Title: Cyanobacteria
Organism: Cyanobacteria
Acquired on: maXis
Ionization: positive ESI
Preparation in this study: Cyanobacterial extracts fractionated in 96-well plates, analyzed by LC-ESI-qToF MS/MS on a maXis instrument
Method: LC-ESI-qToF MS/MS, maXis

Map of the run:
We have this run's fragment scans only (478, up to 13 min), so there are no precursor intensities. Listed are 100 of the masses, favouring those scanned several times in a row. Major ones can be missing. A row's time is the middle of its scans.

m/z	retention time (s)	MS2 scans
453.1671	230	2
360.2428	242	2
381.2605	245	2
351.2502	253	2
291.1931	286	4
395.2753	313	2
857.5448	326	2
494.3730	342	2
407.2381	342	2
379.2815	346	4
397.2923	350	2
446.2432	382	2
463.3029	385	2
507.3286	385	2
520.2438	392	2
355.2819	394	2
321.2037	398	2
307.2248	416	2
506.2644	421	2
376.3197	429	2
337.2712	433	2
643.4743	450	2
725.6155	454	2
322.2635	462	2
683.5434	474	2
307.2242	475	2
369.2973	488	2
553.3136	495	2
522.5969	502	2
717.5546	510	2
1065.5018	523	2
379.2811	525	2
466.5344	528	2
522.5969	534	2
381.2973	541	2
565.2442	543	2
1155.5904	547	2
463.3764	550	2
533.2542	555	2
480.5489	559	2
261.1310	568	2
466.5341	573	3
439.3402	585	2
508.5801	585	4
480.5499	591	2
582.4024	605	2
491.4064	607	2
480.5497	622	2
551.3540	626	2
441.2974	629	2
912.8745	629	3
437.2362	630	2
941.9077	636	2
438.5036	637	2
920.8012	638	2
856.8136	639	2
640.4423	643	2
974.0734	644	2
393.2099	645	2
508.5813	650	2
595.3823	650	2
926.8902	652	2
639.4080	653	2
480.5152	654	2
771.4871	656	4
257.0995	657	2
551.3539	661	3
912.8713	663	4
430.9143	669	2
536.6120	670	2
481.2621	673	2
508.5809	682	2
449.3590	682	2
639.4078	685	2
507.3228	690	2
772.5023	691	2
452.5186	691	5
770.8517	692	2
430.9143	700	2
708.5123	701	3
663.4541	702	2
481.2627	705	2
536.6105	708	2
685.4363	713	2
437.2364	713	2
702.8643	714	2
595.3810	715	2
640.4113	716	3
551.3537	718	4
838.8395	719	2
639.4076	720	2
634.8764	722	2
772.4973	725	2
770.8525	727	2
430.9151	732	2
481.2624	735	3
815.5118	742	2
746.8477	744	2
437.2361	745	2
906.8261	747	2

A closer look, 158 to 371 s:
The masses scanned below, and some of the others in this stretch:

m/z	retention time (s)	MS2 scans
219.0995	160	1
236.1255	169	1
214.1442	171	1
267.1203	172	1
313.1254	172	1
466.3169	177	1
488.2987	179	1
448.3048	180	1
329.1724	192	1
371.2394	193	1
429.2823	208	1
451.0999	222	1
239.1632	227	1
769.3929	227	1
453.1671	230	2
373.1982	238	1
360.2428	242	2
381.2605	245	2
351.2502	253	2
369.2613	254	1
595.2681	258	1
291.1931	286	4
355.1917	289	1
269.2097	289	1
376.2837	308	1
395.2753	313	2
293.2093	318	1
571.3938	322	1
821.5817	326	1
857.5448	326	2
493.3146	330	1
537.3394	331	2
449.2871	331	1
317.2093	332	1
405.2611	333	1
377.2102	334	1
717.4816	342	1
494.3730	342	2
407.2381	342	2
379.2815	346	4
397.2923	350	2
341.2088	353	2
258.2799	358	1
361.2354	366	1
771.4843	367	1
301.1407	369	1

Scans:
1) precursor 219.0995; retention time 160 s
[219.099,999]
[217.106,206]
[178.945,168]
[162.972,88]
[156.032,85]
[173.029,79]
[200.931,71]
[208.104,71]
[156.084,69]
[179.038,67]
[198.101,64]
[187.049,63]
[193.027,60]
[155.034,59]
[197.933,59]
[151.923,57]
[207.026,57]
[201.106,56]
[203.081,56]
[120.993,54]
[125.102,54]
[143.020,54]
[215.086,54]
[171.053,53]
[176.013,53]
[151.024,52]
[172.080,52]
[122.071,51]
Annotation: Composition C11H16NaO3+; not identified further. This ion alone may not settle the call.

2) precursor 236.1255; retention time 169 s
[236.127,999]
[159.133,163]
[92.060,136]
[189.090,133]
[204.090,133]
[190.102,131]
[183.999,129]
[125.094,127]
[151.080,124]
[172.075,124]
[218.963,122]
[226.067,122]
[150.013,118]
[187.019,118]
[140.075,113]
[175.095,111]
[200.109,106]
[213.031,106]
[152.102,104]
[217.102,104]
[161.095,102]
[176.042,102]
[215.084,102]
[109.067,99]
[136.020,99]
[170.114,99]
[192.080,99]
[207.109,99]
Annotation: Ion formula probably C11H19NNaO3+. This ion alone may not settle the call.

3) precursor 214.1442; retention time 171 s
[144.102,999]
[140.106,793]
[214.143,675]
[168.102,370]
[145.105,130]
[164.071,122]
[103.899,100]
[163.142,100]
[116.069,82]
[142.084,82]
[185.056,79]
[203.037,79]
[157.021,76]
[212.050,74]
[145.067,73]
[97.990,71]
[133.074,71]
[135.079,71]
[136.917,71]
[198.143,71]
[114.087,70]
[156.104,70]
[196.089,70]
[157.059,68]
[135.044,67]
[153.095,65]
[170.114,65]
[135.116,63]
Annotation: C11H20NO3+; most likely C11H19NO3 as [M+H]+. No structure assigned. Confidence 0.77.
Peaks:
116.069 C5H10NO2+ (loss of C6H10O)
135.079 C9H11O+
135.116 C10H15+ (loss of CH5NO3)
140.106 C8H14NO+ (loss of C3H6O2)
144.102 C7H14NO2+ (loss of C4H6O)
168.102 C9H14NO2+ (loss of C2H6O)
214.143 C11H20NO3+ precursor

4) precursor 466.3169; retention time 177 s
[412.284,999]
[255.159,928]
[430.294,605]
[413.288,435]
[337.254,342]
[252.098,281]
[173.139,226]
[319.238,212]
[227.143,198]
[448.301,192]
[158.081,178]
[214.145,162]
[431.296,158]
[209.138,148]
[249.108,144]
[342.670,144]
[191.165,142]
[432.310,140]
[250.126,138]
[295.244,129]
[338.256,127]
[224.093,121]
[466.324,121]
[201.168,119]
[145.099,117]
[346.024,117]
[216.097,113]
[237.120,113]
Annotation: [M+H]+ of C26H43NO6: glycocholic acid, CC(CCC(=O)NCC(=O)O)C1CCC2C3C(O)CC4CC(O)CCC4(C)C3CC(O)C12C, or an isomer much like it. Confidence 0.93. Likely class: Steroids and steroid derivatives.
Possible structures for C26H43NO6 [M+H]+ (probability):
glycocholic acid, CC(CCC(=O)NCC(=O)O)C1CCC2C3C(O)CC4CC(O)CCC4(C)C3CC(O)C12C: 0.44
CC(CCC(=O)NCC(=O)O)C1CCC2C3(O)CCC4CC(O)CCC4(C)C3CC(O)C12C: 0.07
glycohyocholic acid, CC(CCC(=O)NCC(=O)O)C1CCC2C3C(O)C(O)C4CC(O)CCC4(C)C3CCC12C: 0.03
other: 0.46
Peaks:
158.081 C7H12NO3+
191.165 C10H23O3+
209.138 C9H21O5+
214.145 C11H20NO3+
224.093 C11H14NO4+
227.143 C16H19O+
250.126 C10H20NO6+
255.159 C14H23O4+
319.238 C24H31+
412.284 C26H38NO3+ (loss of 3 H2O)
430.294 C26H40NO4+ (loss of 2 H2O)
448.301 C26H42NO5+ (loss of H2O)

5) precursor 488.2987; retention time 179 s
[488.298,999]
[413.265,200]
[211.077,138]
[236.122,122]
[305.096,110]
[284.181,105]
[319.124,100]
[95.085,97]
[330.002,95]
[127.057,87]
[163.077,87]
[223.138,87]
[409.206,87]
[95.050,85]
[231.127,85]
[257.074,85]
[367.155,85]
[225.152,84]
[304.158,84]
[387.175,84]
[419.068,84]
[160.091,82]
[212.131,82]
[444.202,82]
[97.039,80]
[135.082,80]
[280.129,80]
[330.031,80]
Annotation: Comes out with scan 4, and together they fit one molecule, C26H43NO6, as [M+H]+ there and [M+Na]+ here. That would make the ion C26H43NNaO6+.

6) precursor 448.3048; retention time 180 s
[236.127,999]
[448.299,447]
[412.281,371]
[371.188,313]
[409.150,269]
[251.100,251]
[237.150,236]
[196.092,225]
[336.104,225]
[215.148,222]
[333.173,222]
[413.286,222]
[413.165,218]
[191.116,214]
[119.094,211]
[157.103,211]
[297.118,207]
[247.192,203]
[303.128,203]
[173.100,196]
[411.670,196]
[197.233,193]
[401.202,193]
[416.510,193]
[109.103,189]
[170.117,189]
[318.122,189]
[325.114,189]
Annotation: Ion formula probably C26H42NO5+. This scan alone may not settle the call.

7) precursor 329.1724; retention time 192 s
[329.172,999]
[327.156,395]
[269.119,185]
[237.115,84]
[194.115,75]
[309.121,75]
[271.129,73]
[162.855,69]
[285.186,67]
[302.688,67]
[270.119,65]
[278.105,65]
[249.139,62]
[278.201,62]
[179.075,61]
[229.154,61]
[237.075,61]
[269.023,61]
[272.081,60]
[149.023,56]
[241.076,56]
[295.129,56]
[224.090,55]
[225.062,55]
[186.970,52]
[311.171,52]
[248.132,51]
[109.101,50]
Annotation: Ion formula probably C18H26NaO4+. This ion alone may not settle the call.

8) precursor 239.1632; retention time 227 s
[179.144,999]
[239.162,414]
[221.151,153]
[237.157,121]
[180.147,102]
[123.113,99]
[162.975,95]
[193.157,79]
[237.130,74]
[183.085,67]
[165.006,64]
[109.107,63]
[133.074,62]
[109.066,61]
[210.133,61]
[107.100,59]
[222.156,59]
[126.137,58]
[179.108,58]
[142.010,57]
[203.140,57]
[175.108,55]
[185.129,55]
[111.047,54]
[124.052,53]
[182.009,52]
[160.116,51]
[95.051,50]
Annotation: Ion formula probably C14H23O3+. Confidence 0.60.
Peaks:
109.066 C7H9O+ (loss of C7H14O2)
179.108 C11H15O2+ (loss of C3H8O)
179.144 C12H19O+ (loss of C2H4O2)
193.157 C13H21O+ (loss of CH2O2)
221.151 C14H21O2+ (loss of H2O)

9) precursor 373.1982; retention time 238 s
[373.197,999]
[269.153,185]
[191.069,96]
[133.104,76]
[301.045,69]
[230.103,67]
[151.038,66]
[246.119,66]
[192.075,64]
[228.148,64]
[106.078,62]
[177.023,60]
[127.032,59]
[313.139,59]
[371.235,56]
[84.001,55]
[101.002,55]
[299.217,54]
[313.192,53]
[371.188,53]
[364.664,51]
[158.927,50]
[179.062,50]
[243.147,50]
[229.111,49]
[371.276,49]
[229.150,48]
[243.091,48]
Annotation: Ion formula probably C20H30NaO5+. This scan alone may not settle the call.

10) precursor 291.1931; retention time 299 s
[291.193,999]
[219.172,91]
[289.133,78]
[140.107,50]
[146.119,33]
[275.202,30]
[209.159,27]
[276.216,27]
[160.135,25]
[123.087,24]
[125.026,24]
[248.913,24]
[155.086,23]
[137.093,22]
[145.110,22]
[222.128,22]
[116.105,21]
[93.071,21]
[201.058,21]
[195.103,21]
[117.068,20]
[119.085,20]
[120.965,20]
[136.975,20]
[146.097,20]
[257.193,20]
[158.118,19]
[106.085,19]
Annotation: Ion formula probably C18H27O3+. This scan alone may not settle the call.

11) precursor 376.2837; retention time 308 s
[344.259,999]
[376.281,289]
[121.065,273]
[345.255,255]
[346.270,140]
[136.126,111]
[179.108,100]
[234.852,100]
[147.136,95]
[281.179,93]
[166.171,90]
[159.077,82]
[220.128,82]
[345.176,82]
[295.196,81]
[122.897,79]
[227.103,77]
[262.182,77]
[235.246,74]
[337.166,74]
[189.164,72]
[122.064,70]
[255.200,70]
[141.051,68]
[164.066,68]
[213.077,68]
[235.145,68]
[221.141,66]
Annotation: Ion formula probably C23H38NO3+. Confidence 0.71.
Possible structures for C23H37NO3 [M+H]+ (probability):
N-[2-(4-hydroxyphenyl)ethyl]-14-methoxytetradec-9-enamide, COCCCCC=CCCCCCCCC(=O)NCCc1ccc(O)cc1: 0.10
other: 0.90
Peaks:
121.065 C8H9O+
179.108 C11H15O2+ (loss of C12H23NO)
189.164 C14H21+ (loss of C9H17NO3)
262.182 C16H24NO2+ (loss of C7H14O)
344.259 C22H34NO2+ (loss of CH4O)
346.270 C22H36NO2+ (loss of CH2O)
376.281 C23H38NO3+ precursor

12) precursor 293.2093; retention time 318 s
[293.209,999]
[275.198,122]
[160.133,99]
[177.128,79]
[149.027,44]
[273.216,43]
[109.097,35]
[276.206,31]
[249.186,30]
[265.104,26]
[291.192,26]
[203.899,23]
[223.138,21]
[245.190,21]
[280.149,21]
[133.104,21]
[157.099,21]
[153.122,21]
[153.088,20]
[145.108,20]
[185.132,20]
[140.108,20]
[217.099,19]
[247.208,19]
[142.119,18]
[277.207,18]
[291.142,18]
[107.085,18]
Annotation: Ion formula probably C18H29O3+.

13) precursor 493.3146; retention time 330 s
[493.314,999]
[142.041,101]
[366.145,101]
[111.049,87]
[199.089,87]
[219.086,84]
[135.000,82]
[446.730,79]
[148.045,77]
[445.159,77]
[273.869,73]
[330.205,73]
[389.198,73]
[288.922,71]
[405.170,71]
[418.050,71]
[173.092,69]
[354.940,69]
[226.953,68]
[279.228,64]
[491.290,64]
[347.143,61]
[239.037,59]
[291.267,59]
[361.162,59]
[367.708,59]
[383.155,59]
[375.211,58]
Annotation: Composition C26H46NaO7+; not identified further. This ion alone may not settle the call.

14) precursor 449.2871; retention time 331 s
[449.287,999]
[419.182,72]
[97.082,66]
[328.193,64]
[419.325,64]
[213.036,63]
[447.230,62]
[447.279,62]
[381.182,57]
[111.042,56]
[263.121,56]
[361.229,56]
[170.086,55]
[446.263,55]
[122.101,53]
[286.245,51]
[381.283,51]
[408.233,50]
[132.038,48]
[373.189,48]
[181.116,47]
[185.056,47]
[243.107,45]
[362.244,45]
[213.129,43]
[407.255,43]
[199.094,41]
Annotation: Composition C24H42NaO6+; not identified further. This ion alone may not settle the call.

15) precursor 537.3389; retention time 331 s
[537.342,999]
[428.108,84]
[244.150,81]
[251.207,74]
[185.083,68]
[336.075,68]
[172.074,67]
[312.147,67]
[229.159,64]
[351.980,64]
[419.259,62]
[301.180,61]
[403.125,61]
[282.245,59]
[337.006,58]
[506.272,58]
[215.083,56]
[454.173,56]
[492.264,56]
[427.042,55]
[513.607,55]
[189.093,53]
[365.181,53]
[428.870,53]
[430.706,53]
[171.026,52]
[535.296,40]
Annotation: Ion formula probably C28H50NaO8+. This scan alone may not settle the call.

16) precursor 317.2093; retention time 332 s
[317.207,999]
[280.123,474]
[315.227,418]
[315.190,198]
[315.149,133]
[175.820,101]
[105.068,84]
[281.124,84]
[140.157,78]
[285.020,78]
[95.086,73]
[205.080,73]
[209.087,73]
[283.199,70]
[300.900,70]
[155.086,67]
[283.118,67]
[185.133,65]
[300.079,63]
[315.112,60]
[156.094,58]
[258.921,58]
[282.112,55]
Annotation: Ion formula probably C20H29O3+. This scan alone may not settle the call. Much of the strong signal is not assigned to this ion.

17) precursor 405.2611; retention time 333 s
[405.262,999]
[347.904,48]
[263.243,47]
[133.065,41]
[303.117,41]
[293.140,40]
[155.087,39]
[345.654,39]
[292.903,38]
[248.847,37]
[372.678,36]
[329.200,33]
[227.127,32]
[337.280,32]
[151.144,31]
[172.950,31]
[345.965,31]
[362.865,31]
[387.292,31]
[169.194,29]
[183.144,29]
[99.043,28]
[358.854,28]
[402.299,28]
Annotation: Ion formula probably C22H38NaO5+. This scan alone may not settle the call.

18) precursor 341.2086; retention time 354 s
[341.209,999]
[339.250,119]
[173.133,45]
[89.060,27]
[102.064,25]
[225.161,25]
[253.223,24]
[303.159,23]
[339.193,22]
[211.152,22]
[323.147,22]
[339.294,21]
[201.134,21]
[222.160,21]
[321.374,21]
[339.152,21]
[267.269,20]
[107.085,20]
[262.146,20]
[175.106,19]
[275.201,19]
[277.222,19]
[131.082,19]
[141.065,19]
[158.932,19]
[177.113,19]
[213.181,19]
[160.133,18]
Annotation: Ion formula probably C20H30NaO3+. This ion alone may not settle the call.

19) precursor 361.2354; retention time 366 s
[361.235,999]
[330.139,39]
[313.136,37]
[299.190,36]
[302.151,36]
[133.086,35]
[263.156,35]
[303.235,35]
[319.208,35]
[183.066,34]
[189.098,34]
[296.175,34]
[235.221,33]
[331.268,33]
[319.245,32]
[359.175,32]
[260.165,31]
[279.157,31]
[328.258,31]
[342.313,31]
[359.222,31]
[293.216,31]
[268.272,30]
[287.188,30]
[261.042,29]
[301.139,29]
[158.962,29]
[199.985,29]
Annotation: Ion formula probably C22H33O4+. This scan alone may not settle the call.

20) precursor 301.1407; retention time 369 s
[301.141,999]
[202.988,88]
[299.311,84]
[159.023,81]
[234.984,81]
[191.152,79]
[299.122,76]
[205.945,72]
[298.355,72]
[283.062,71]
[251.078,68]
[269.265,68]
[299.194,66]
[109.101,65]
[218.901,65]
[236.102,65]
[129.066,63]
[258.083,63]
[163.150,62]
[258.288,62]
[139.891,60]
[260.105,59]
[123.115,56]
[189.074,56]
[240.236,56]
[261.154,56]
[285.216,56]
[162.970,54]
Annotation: Ion formula probably C16H22NaO4+. This ion alone may not settle the call.

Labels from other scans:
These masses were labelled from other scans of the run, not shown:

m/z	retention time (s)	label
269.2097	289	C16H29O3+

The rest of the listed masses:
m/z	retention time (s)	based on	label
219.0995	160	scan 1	probably C11H16NaO3+
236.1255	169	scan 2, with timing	probably [M+Na]+ of the molecule that gives 214.1442 (C11H19NO3)
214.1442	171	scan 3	probably C11H19NO3 [M+H]+
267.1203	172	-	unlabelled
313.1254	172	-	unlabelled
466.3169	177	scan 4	glycocholic acid or an isomer, C26H43NO6 [M+H]+
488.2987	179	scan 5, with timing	probably [M+Na]+ of the molecule that gives 466.3169 (glycocholic acid or an isomer)
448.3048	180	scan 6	tentatively C26H42NO5+
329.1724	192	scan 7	tentatively C18H26NaO4+
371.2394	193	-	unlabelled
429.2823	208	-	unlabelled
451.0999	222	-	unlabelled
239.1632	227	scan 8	tentatively C14H23O3+
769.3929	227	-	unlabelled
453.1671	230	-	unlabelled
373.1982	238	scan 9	tentatively C20H30NaO5+
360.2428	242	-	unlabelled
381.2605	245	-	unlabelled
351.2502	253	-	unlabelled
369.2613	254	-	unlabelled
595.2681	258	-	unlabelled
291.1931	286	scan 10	tentatively C18H27O3+
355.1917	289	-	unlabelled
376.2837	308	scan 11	tentatively C23H38NO3+
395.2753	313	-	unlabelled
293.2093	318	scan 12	tentatively C18H29O3+
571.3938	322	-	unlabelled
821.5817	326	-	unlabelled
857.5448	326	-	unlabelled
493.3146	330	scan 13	probably C26H46NaO7+
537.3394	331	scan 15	tentatively C28H50NaO8+
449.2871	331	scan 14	probably C24H42NaO6+
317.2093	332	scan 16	tentatively C20H29O3+ (the spectrum may be mixed)
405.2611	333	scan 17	tentatively C22H38NaO5+
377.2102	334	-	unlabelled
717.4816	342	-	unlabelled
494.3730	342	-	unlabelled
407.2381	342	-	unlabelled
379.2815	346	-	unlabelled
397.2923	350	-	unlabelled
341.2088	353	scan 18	tentatively C20H30NaO3+
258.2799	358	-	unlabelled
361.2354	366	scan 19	tentatively C22H33O4+
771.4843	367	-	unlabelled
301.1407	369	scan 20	tentatively C16H22NaO4+

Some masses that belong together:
- At 171 s, 2 masses probably come from one molecule, C11H19NO3: 214.1442 [M+H]+ and 236.1255 [M+Na]+.
- At 177 s, 2 masses probably come from one molecule, glycocholic acid or an isomer (C26H43NO6): 466.3169 [M+H]+ and 488.2987 [M+Na]+.